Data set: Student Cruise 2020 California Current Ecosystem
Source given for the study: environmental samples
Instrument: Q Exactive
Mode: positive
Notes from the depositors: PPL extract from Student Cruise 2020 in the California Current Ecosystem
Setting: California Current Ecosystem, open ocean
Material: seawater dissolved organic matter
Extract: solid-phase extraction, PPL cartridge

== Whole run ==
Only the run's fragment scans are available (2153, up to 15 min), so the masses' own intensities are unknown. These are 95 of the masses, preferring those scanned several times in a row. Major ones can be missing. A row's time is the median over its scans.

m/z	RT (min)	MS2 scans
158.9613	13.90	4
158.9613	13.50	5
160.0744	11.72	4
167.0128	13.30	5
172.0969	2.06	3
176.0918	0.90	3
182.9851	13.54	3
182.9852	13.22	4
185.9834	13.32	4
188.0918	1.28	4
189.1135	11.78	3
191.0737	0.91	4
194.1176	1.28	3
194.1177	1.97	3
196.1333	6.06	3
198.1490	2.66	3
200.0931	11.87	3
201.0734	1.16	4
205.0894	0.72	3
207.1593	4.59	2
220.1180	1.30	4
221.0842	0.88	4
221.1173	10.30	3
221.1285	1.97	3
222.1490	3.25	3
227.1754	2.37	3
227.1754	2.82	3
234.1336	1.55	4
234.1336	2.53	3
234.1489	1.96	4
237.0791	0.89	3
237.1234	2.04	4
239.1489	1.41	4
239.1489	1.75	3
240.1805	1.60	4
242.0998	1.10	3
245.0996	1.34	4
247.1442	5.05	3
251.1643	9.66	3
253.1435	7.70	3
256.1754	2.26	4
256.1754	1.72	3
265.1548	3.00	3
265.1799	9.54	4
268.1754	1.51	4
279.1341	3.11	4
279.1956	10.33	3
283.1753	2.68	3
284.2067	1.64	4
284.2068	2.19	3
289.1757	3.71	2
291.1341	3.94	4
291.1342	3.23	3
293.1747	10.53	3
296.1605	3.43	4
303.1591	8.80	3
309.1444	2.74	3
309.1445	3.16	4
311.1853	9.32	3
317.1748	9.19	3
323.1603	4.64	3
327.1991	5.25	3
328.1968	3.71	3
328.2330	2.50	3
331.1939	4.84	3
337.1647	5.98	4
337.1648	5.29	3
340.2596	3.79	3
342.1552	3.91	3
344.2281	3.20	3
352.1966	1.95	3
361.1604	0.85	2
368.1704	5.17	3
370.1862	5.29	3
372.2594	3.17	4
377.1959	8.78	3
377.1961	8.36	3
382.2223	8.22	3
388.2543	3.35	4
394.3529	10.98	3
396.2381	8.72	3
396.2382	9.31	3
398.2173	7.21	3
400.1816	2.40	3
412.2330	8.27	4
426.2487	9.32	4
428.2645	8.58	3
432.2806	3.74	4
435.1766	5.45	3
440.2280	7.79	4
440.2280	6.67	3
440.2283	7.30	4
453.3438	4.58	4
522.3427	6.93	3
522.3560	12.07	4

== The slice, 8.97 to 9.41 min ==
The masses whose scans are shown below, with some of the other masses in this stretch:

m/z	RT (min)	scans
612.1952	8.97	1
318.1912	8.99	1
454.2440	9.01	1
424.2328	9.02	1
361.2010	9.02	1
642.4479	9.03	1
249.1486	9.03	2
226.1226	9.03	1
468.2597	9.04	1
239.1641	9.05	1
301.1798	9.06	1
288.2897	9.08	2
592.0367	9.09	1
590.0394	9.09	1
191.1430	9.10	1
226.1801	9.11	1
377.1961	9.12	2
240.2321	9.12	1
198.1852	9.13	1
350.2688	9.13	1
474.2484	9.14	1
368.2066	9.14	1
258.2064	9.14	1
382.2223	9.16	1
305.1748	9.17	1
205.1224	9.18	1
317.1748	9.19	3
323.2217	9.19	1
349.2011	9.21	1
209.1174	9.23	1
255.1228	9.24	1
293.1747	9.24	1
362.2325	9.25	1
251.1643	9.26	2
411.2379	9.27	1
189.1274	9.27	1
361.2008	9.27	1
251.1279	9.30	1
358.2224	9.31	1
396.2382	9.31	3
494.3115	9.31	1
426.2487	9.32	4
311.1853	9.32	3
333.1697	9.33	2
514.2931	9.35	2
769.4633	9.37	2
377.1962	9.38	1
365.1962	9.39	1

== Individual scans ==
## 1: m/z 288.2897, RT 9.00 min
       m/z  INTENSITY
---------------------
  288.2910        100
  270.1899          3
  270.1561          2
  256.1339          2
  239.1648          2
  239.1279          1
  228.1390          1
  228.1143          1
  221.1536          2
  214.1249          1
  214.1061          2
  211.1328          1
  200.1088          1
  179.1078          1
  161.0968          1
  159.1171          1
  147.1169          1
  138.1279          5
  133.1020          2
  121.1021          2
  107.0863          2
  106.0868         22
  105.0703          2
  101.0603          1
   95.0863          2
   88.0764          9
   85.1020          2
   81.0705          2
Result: Ion formula C17H38NO2+; adduct and structure open.
Peaks: 81.0705 C6H9+; 85.1020 C6H13+; 88.0764 C4H10NO+; 95.0863 C7H11+; 101.0603 C5H9O2+; 106.0868 C4H12NO2+ (C13H26 lost); 107.0863 C8H11+; 138.1279 C9H16N+; 288.2910 precursor

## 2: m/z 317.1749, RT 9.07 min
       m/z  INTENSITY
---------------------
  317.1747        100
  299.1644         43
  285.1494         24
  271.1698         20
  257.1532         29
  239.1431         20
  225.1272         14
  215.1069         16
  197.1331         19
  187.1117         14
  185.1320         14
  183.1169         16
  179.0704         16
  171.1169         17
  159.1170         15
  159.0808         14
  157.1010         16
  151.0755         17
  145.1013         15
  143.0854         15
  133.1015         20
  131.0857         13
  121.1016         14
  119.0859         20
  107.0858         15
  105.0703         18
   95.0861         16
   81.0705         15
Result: Ion formula C19H25O4+; adduct and structure open.
Peaks: 81.0705 C6H9+; 95.0861 C7H11+; 105.0703 C8H9+; 107.0858 C8H11+; 119.0859 C9H11+ (C10H14O4 lost); 131.0857 C10H11+ (C9H14O4 lost); 143.0854 C11H11+ (C8H14O4 lost); 151.0755 C9H11O2+ (C10H14O2 lost); 157.1010 C12H13+ (C7H12O4 lost); 159.0808 C11H11O+ (C8H14O3 lost); 159.1170 C12H15+ (C7H10O4 lost); 171.1169 C13H15+ (C6H10O4 lost); 179.0704 C10H11O3+ (C9H14O lost); 183.1169 C14H15+ (C5H10O4 lost); 187.1117 C13H15O+ (C6H10O3 lost); 197.1331 C15H17+ (C4H8O4 lost); 215.1069 C14H15O2+ (C5H10O2 lost); 225.1272 C16H17O+ (C3H8O3 lost); 239.1431 C17H19O+ (C2H6O3 lost); 271.1698 C18H23O2+ (CH2O2 lost); 285.1494 C18H21O3+ (CH4O lost); 299.1644 C19H23O3+ (H2O lost); 317.1747 precursor

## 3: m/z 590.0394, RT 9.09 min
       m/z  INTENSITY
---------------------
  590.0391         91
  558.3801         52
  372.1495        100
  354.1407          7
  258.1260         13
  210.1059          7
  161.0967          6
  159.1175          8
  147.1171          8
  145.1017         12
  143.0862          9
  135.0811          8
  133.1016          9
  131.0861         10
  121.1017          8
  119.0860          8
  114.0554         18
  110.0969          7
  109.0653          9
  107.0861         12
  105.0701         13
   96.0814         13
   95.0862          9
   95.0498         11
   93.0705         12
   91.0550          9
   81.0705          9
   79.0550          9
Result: Low-mass fragments fit 159.1175 C12H15+, 147.1171 C11H15+, 143.0862 C11H11+, 135.0811 C9H11O+, 131.0861 C10H11+, 119.0860 C9H11+, 114.0554 C5H8NO2+, 110.0969 C7H12N+, 109.0653 C7H9O+, 107.0861 C8H11+, 105.0701 C8H9+, 96.0814 C6H10N+, 95.0862 C7H11+, 95.0498 C6H7O+, 93.0705 C7H9+, 91.0550 C7H7+, 81.0705 C6H9+.

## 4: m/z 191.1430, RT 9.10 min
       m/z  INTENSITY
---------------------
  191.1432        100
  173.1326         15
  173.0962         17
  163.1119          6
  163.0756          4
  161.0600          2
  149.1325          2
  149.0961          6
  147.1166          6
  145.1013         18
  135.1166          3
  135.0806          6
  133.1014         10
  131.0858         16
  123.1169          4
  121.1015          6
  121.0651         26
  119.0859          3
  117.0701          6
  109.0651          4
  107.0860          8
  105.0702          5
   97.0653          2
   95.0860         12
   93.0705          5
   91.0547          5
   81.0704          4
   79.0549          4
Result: Ion formula C13H19O+; adduct and structure open.
Peaks: 79.0549 C6H7+ (C7H12O lost); 81.0704 C6H9+ (C7H10O lost); 91.0547 C7H7+ (C6H12O lost); 93.0705 C7H9+ (C6H10O lost); 95.0860 C7H11+ (C6H8O lost); 97.0653 C6H9O+ (C7H10 lost); 105.0702 C8H9+ (C5H10O lost); 107.0860 C8H11+ (C5H8O lost); 109.0651 C7H9O+ (C6H10 lost); 117.0701 C9H9+ (C4H10O lost); 119.0859 C9H11+ (C4H8O lost); 121.0651 C8H9O+ (C5H10 lost); 123.1169 C9H15+ (C4H4O lost); 131.0858 C10H11+ (C3H8O lost); 135.0806 C9H11O+ (C4H8 lost); 135.1166 C10H15+ (C3H4O lost); 147.1166 C11H15+ (C2H4O lost); 149.0961 C10H13O+ (C3H6 lost); 149.1325 C11H17+ (C2H2O lost); 163.1119 C11H15O+ (C2H4 lost); 173.1326 C13H17+ (H2O lost); 191.1432 precursor

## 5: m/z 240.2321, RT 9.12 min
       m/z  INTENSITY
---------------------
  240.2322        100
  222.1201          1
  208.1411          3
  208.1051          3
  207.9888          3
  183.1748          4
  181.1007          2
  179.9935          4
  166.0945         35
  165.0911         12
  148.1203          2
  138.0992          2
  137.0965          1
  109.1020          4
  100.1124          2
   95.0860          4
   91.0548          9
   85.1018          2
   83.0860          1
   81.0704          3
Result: Best ion formula, uncertain: C15H30NO+. This scan alone may not settle the call.

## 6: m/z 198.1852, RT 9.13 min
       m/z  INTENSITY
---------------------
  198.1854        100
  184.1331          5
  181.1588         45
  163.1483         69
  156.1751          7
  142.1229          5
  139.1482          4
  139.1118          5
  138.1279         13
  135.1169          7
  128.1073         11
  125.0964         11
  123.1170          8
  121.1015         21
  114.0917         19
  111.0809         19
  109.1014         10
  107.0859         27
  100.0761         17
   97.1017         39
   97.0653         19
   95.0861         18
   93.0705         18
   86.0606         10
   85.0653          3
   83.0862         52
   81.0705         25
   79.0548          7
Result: Level 3: related to the [M+H-H2O]+ ion of 3-hydroxylauric acid, CCCCCCCCCC(O)CC(=O)O, with +HN -O (-0.9840 Da). Ion formula C12H24NO+. Suggests O replaced by NH (such as acid to amide).
Peaks: 79.0548 C6H7+; 81.0705 C6H9+ (C6H15NO lost); 83.0862 C6H11+ (C6H13NO lost); 85.0653 C5H9O+ (C7H15N lost); 86.0606 C4H8NO+ (C8H16 lost); 93.0705 C7H9+; 95.0861 C7H11+ (C5H13NO lost); 97.0653 C6H9O+ (C6H15N lost); 97.1017 C7H13+ (C5H11NO lost); 100.0761 C5H10NO+ (C7H14 lost); 107.0859 C8H11+; 109.1014 C8H13+ (C4H11NO lost); 111.0809 C7H11O+ (C5H13N lost); 114.0917 C6H12NO+ (C6H12 lost); 123.1170 C9H15+ (C3H9NO lost); 125.0964 C8H13O+ (C4H11N lost); 128.1073 C7H14NO+ (C5H10 lost); 135.1169 C10H15+; 138.1279 C9H16N+ (C3H8O lost); 139.1118 C9H15O+ (C3H9N lost); 139.1482 C10H19+ (C2H5NO lost); 142.1229 C8H16NO+ (C4H8 lost); 163.1483 C12H19+ (H2O + NH3 lost); 181.1588 C12H21O+ (NH3 lost); 198.1854 precursor

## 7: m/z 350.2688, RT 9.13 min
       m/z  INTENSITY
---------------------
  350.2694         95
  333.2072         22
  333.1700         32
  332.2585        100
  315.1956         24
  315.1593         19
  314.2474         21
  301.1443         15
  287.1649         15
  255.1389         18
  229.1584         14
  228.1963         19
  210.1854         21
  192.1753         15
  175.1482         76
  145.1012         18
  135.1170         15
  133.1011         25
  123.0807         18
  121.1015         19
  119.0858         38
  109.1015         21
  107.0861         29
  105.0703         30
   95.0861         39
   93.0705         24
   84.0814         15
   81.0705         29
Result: Ion formula C21H36NO3+; adduct and structure open.
Peaks: 81.0705 C6H9+; 84.0814 C5H10N+; 93.0705 C7H9+; 95.0861 C7H11+; 105.0703 C8H9+; 107.0861 C8H11+; 109.1015 C8H13+; 119.0858 C9H11+; 123.0807 C8H11O+; 135.1170 C10H15+; 175.1482 C13H19+ (C8H17NO3 lost); 192.1753 C13H22N+ (C8H14O3 lost); 210.1854 C13H24NO+ (C8H12O2 lost); 228.1963 C13H26NO2+ (C8H10O lost); 350.2694 precursor

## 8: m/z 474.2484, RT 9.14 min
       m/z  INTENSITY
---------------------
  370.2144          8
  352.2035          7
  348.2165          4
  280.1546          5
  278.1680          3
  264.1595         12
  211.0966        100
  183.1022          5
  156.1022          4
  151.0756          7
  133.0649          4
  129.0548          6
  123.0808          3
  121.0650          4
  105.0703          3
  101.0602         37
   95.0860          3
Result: Low-mass fragments fit 129.0548 C6H9O3+, 101.0602 C5H9O2+.

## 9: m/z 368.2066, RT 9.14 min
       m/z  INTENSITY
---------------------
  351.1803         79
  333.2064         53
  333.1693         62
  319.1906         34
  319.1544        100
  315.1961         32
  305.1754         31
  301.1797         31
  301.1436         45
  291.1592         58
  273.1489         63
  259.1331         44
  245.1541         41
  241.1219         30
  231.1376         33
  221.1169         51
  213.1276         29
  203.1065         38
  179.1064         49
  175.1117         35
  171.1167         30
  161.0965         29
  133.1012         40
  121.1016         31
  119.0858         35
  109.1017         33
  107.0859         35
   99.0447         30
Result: Ion C19H30NO6+, likely [M+NH4]+ of C19H26O6; structure open.
Structure candidates for C19H26O6 [M+NH4]+, most likely first: 8% COC(=O)C12CC3CC(CC=C(C)C(=O)O)(C1)CC(C(=O)OC)(C3)C2; 6% COC(=O)C=CC1=C(C(=O)O)C2(C)CCCC(C)(C(=O)OC)C2CC1; 86% something else
Peaks: 99.0447 C5H7O2+; 107.0859 C8H11+; 109.1017 C8H13+; 119.0858 C9H11+; 161.0965 C11H13O+; 171.1167 C13H15+ (C6H15NO6 lost); 175.1117 C12H15O+ (C7H15NO5 lost); 179.1064 C11H15O2+ (C8H15NO4 lost); 203.1065 C13H15O2+ (C6H15NO4 lost); 245.1541 C16H21O2+ (C3H9NO4 lost); 259.1331 C16H19O3+; 273.1489 C17H21O3+; 291.1592 C17H23O4+ (C2H7NO2 lost); 301.1436 C18H21O4+; 305.1754 C18H25O4+ (CH5NO2 lost); 319.1544 C18H23O5+

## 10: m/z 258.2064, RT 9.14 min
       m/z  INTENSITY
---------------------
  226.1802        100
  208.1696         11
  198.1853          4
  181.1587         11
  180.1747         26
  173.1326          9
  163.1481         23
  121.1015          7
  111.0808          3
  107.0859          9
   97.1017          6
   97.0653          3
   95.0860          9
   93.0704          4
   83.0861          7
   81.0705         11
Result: Ion C14H28NO3+, likely [M+H]+ of C14H27NO3; structure open.
Structure candidates for C14H27NO3 [M+H]+, most likely first: 9% COC(=O)CCCCCCCCCCCC(N)=O (in silico); 3% 14-amino-14-oxotetradecanoic acid, NC(=O)CCCCCCCCCCCCC(=O)O (in silico); 88% something else
Peaks: 81.0705 C6H9+ (C8H19NO3 lost); 83.0861 C6H11+ (C8H17NO3 lost); 93.0704 C7H9+; 95.0860 C7H11+ (C7H17NO3 lost); 97.1017 C7H13+ (C7H15NO3 lost); 107.0859 C8H11+; 163.1481 C12H19+; 173.1326 C13H17+; 180.1747 C12H22N+ (C2H6O3 lost); 181.1587 C12H21O+ (C2H7NO2 lost); 198.1853 C12H24NO+ (C2H4O2 lost); 208.1696 C13H22NO+; 226.1802 C13H24NO2+ (CH4O lost)

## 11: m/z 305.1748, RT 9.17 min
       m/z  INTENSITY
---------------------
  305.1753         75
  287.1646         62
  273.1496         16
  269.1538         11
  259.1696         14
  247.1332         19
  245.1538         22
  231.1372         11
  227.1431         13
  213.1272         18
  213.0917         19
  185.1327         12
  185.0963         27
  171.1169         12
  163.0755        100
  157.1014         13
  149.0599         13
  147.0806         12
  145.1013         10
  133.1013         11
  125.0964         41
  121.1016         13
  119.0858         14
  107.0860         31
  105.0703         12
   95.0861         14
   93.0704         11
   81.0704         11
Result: Ion formula C18H25O4+; adduct and structure open.
Peaks: 81.0704 C6H9+; 93.0704 C7H9+; 95.0861 C7H11+; 105.0703 C8H9+; 107.0860 C8H11+ (C10H14O4 lost); 119.0858 C9H11+ (C9H14O4 lost); 125.0964 C8H13O+ (C10H12O3 lost); 147.0806 C10H11O+ (C8H14O3 lost); 149.0599 C9H9O2+ (C9H16O2 lost); 157.1014 C12H13+ (C6H12O4 lost); 163.0755 C10H11O2+ (C8H14O2 lost); 171.1169 C13H15+ (C5H10O4 lost); 185.0963 C13H13O+ (C5H12O3 lost); 185.1327 C14H17+ (C4H8O4 lost); 213.1272 C15H17O+ (C3H8O3 lost); 227.1431 C16H19O+ (C2H6O3 lost); 245.1538 C16H21O2+ (C2H4O2 lost); 247.1332 C15H19O3+ (C3H6O lost); 259.1696 C17H23O2+ (CH2O2 lost); 269.1538 C18H21O2+ (2 H2O lost); 273.1496 C17H21O3+ (CH4O lost); 287.1646 C18H23O3+ (H2O lost); 305.1753 precursor

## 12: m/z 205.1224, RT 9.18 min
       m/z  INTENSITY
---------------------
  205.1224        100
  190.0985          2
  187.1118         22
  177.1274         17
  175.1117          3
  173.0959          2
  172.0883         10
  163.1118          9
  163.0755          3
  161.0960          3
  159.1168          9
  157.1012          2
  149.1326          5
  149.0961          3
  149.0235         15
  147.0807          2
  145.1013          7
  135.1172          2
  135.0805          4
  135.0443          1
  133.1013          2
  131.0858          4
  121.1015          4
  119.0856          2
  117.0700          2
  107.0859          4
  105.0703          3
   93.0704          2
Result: Ion formula C13H17O2+; adduct and structure open.
Peaks: 93.0704 C7H9+ (C6H8O2 lost); 105.0703 C8H9+ (C5H8O2 lost); 107.0859 C8H11+ (C5H6O2 lost); 117.0700 C9H9+ (C4H8O2 lost); 119.0856 C9H11+ (C4H6O2 lost); 131.0858 C10H11+ (C3H6O2 lost); 135.0443 C8H7O2+ (C5H10 lost); 135.0805 C9H11O+ (C4H6O lost); 135.1172 C10H15+ (C3H2O2 lost); 147.0807 C10H11O+ (C3H6O lost); 149.0961 C10H13O+ (C3H4O lost); 149.1326 C11H17+ (C2O2 lost); 157.1012 C12H13+ (CH4O2 lost); 159.1168 C12H15+ (CH2O2 lost); 161.0960 C11H13O+ (C2H4O lost); 163.0755 C10H11O2+ (C3H6 lost); 163.1118 C11H15O+ (C2H2O lost); 172.0883 C12H12O+•; 173.0959 C12H13O+ (CH4O lost); 175.1117 C12H15O+ (CH2O lost); 177.1274 C12H17O+ (CO lost); 187.1118 C13H15O+ (H2O lost); 205.1224 precursor

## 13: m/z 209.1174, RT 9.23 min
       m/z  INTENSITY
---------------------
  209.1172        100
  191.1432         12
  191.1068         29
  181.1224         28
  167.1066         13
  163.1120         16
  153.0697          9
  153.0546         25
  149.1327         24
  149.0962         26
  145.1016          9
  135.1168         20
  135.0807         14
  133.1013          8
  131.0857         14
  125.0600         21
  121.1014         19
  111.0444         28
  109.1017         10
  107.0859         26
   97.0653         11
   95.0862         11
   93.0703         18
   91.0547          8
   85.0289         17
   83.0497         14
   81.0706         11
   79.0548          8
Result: Ion formula C12H17O3+; adduct and structure open.
Peaks: 79.0548 C6H7+ (C6H10O3 lost); 81.0706 C6H9+ (C6H8O3 lost); 83.0497 C5H7O+ (C7H10O2 lost); 85.0289 C4H5O2+ (C8H12O lost); 91.0547 C7H7+ (C5H10O3 lost); 93.0703 C7H9+ (C5H8O3 lost); 95.0862 C7H11+ (C5H6O3 lost); 97.0653 C6H9O+ (C6H8O2 lost); 107.0859 C8H11+ (C4H6O3 lost); 109.1017 C8H13+ (C4H4O3 lost); 111.0444 C6H7O2+ (C6H10O lost); 125.0600 C7H9O2+ (C5H8O lost); 131.0857 C10H11+ (C2H6O3 lost); 135.0807 C9H11O+ (C3H6O2 lost); 135.1168 C10H15+ (C2H2O3 lost); 149.0962 C10H13O+ (C2H4O2 lost); 153.0546 C8H9O3+ (C4H8 lost); 163.1120 C11H15O+ (CH2O2 lost); 167.1066 C10H15O2+ (C2H2O lost); 181.1224 C11H17O2+ (CO lost); 191.1068 C12H15O2+ (H2O lost); 209.1172 precursor

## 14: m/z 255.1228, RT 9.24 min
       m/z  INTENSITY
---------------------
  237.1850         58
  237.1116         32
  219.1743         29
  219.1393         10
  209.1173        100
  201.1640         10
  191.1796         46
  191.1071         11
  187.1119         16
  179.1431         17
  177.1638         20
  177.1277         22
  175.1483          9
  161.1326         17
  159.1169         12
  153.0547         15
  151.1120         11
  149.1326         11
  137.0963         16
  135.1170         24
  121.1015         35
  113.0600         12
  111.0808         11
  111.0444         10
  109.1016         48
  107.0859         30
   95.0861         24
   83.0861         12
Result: Ion C13H19O5+, likely [M+H]+ of C13H18O5; structure open.
Peaks: 83.0861 C6H11+ (C7H8O5 lost); 95.0861 C7H11+ (C6H8O5 lost); 107.0859 C8H11+ (C5H8O5 lost); 109.1016 C8H13+ (C5H6O5 lost); 111.0444 C6H7O2+ (C7H12O3 lost); 111.0808 C7H11O+ (C6H8O4 lost); 113.0600 C6H9O2+ (C7H10O3 lost); 135.1170 C10H15+ (C3H4O5 lost); 137.0963 C9H13O+ (C4H6O4 lost); 149.1326 C11H17+ (C2H2O5 lost); 151.1120 C10H15O+ (C3H4O4 lost); 153.0547 C8H9O3+ (C5H10O2 lost); 159.1169 C12H15+ (CH4O5 lost); 177.1277 C12H17O+ (CH2O4 lost); 191.1071 C12H15O2+ (CH2O2 + H2O lost); 209.1173 C12H17O3+ (CH2O2 lost)

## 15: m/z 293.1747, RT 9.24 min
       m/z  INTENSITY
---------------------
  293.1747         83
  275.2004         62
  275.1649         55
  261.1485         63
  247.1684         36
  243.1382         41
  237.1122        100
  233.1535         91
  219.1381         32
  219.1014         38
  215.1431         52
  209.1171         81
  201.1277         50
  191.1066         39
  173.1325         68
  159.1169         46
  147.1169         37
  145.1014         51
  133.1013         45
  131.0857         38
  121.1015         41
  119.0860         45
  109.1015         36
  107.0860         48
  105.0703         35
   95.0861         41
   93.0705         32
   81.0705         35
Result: Ion formula C17H25O4+; adduct and structure open.
Peaks: 81.0705 C6H9+; 93.0705 C7H9+; 95.0861 C7H11+ (C10H14O4 lost); 105.0703 C8H9+ (C9H16O4 lost); 107.0860 C8H11+ (C9H14O4 lost); 109.1015 C8H13+ (C9H12O4 lost); 119.0860 C9H11+ (C8H14O4 lost); 131.0857 C10H11+ (C7H14O4 lost); 147.1169 C11H15+ (C6H10O4 lost); 159.1169 C12H15+ (C5H10O4 lost); 173.1325 C13H17+ (C4H8O4 lost); 191.1066 C12H15O2+ (C5H10O2 lost); 201.1277 C14H17O+ (C3H8O3 lost); 209.1171 C12H17O3+ (C5H8O lost); 215.1431 C15H19O+ (C2H6O3 lost); 219.1014 C13H15O3+ (C4H10O lost); 219.1381 C14H19O2+ (C3H6O2 lost); 233.1535 C15H21O2+ (C2H4O2 lost); 237.1122 C13H17O4+ (C4H8 lost); 243.1382 C16H19O2+; 261.1485 C16H21O3+ (CH4O lost); 275.1649 C17H23O3+ (H2O lost); 293.1747 precursor

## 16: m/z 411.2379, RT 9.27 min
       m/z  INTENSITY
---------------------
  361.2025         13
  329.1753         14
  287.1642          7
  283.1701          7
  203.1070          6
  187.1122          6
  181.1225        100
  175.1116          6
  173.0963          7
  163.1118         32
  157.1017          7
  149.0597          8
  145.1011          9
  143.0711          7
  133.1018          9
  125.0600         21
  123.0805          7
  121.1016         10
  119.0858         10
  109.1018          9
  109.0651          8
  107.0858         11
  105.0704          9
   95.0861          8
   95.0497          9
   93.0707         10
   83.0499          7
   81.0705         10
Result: Ion C22H35O7+, likely [M+H]+ of C22H34O7; structure open.
Peaks: 81.0705 C6H9+; 83.0499 C5H7O+; 93.0707 C7H9+; 95.0497 C6H7O+; 95.0861 C7H11+; 105.0704 C8H9+; 107.0858 C8H11+; 109.0651 C7H9O+; 109.1018 C8H13+; 119.0858 C9H11+; 123.0805 C8H11O+; 125.0600 C7H9O2+; 143.0711 C7H11O3+; 149.0597 C9H9O2+; 157.1017 C12H13+; 163.1118 C11H15O+; 173.0963 C12H13O+; 175.1116 C12H15O+; 181.1225 C11H17O2+; 187.1122 C13H15O+; 203.1070 C13H15O2+; 283.1701 C19H23O2+; 329.1753 C20H25O4+; 361.2025 C21H29O5+

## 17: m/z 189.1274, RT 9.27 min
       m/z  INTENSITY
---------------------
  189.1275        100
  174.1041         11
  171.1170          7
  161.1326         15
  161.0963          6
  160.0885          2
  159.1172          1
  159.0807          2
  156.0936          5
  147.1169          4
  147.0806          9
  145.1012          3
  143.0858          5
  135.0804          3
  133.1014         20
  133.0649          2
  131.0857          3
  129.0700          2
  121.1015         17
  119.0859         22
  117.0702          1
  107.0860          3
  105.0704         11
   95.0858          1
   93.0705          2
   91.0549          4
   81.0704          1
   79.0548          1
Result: Ion formula C13H17O+; adduct and structure open.
Peaks: 79.0548 C6H7+ (C7H10O lost); 81.0704 C6H9+ (C7H8O lost); 91.0549 C7H7+ (C6H10O lost); 93.0705 C7H9+ (C6H8O lost); 95.0858 C7H11+ (C6H6O lost); 105.0704 C8H9+ (C5H8O lost); 107.0860 C8H11+ (C5H6O lost); 117.0702 C9H9+ (C4H8O lost); 119.0859 C9H11+ (C4H6O lost); 129.0700 C10H9+ (C3H8O lost); 131.0857 C10H11+ (C3H6O lost); 133.0649 C9H9O+ (C4H8 lost); 135.0804 C9H11O+ (C4H6 lost); 143.0858 C11H11+ (C2H6O lost); 147.0806 C10H11O+ (C3H6 lost); 147.1169 C11H15+ (C2H2O lost); 156.0936 C12H12+•; 159.0807 C11H11O+ (C2H6 lost); 159.1172 C12H15+ (CH2O lost); 160.0885 C11H12O+•; 161.0963 C11H13O+ (C2H4 lost); 161.1326 C12H17+ (CO lost); 171.1170 C13H15+ (H2O lost); 174.1041 C12H14O+•; 189.1275 precursor

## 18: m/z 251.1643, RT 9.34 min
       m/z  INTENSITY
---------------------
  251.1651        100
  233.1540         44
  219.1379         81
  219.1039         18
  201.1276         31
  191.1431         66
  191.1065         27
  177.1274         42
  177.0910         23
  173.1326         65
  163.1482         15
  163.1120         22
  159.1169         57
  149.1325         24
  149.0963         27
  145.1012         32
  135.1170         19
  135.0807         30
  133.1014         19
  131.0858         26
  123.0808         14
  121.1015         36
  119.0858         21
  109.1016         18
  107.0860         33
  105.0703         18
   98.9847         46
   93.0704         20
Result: Ion C15H23O3+, likely [M+H]+ of C15H22O3; structure open.
Peaks: 93.0704 C7H9+ (C8H14O3 lost); 105.0703 C8H9+ (C7H14O3 lost); 107.0860 C8H11+ (C7H12O3 lost); 109.1016 C8H13+ (C7H10O3 lost); 119.0858 C9H11+ (C6H12O3 lost); 123.0808 C8H11O+ (C7H12O2 lost); 131.0858 C10H11+ (C5H12O3 lost); 135.0807 C9H11O+ (C6H12O2 lost); 135.1170 C10H15+ (C5H8O3 lost); 149.0963 C10H13O+ (C5H10O2 lost); 149.1325 C11H17+ (C4H6O3 lost); 159.1169 C12H15+ (C3H8O3 lost); 163.1120 C11H15O+ (C4H8O2 lost); 163.1482 C12H19+ (C3H4O3 lost); 173.1326 C13H17+ (C2H6O3 lost); 177.0910 C11H13O2+ (C4H10O lost); 177.1274 C12H17O+ (C3H6O2 lost); 191.1065 C12H15O2+ (C3H8O lost); 191.1431 C13H19O+ (C2H4O2 lost); 201.1276 C14H17O+; 219.1379 C14H19O2+ (CH4O lost); 233.1540 C15H21O2+ (H2O lost); 251.1651 precursor

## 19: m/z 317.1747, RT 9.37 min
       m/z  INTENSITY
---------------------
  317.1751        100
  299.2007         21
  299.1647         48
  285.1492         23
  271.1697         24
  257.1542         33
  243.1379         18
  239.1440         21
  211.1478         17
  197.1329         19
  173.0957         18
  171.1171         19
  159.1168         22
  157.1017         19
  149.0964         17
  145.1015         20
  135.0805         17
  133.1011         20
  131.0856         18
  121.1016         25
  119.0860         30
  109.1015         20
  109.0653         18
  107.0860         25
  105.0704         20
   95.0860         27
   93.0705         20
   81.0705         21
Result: Ion formula C19H25O4+; adduct and structure open.
Peaks: 81.0705 C6H9+; 93.0705 C7H9+; 95.0860 C7H11+; 105.0704 C8H9+; 107.0860 C8H11+; 109.0653 C7H9O+; 109.1015 C8H13+; 119.0860 C9H11+ (C10H14O4 lost); 131.0856 C10H11+ (C9H14O4 lost); 135.0805 C9H11O+ (C10H14O3 lost); 149.0964 C10H13O+ (C9H12O3 lost); 157.1017 C12H13+ (C7H12O4 lost); 159.1168 C12H15+ (C7H10O4 lost); 171.1171 C13H15+ (C6H10O4 lost); 197.1329 C15H17+ (C4H8O4 lost); 239.1440 C17H19O+ (C2H6O3 lost); 243.1379 C16H19O2+ (C3H6O2 lost); 257.1542 C17H21O2+ (C2H4O2 lost); 271.1697 C18H23O2+ (CH2O2 lost); 285.1492 C18H21O3+ (CH4O lost); 299.1647 C19H23O3+ (H2O lost); 317.1751 precursor

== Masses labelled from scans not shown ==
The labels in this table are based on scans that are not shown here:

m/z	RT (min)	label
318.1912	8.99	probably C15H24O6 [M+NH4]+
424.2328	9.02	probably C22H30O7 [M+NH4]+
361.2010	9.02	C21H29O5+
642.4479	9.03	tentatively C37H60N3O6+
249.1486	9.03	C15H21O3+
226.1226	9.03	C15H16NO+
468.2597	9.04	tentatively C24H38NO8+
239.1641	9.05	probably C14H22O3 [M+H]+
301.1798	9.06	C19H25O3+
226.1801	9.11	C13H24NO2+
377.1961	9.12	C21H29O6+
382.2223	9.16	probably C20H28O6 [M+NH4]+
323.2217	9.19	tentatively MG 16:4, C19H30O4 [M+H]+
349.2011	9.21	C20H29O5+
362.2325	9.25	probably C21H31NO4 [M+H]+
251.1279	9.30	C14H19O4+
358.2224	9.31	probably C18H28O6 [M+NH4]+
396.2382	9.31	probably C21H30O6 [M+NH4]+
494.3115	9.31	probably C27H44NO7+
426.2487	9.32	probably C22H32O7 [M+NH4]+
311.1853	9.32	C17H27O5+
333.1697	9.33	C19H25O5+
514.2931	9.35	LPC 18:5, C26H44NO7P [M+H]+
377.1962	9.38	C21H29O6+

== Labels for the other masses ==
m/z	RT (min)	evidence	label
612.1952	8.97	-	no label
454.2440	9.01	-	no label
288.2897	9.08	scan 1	C17H38NO2+
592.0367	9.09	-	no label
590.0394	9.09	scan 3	no label
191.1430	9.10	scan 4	C13H19O+
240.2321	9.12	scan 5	tentatively C15H30NO+
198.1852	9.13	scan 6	C12H24NO+
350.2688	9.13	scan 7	C21H36NO3+
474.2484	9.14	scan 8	no label
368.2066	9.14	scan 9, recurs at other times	probably C19H26O6 [M+NH4]+ (perhaps background, or a peak's tail)
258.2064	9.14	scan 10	probably C14H27NO3 [M+H]+
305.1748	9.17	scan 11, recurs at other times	C18H25O4+ (perhaps background, or a peak's tail)
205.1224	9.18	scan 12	C13H17O2+
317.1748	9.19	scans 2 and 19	C19H25O4+
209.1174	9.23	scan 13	C12H17O3+
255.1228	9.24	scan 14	probably C13H18O5 [M+H]+
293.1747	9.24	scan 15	C17H25O4+
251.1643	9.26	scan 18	probably C15H22O3 [M+H]+
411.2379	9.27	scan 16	probably C22H34O7 [M+H]+
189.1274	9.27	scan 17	C13H17O+
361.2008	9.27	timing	probably [M+H-H2O]+ of the molecule that gives 396.2382 (C21H30O6)
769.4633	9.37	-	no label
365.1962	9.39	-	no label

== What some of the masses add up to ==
- At 9.31 min, 2 masses probably come from one molecule, C21H30O6: 396.2382 [M+NH4]+ and 361.2008 [M+H-H2O]+.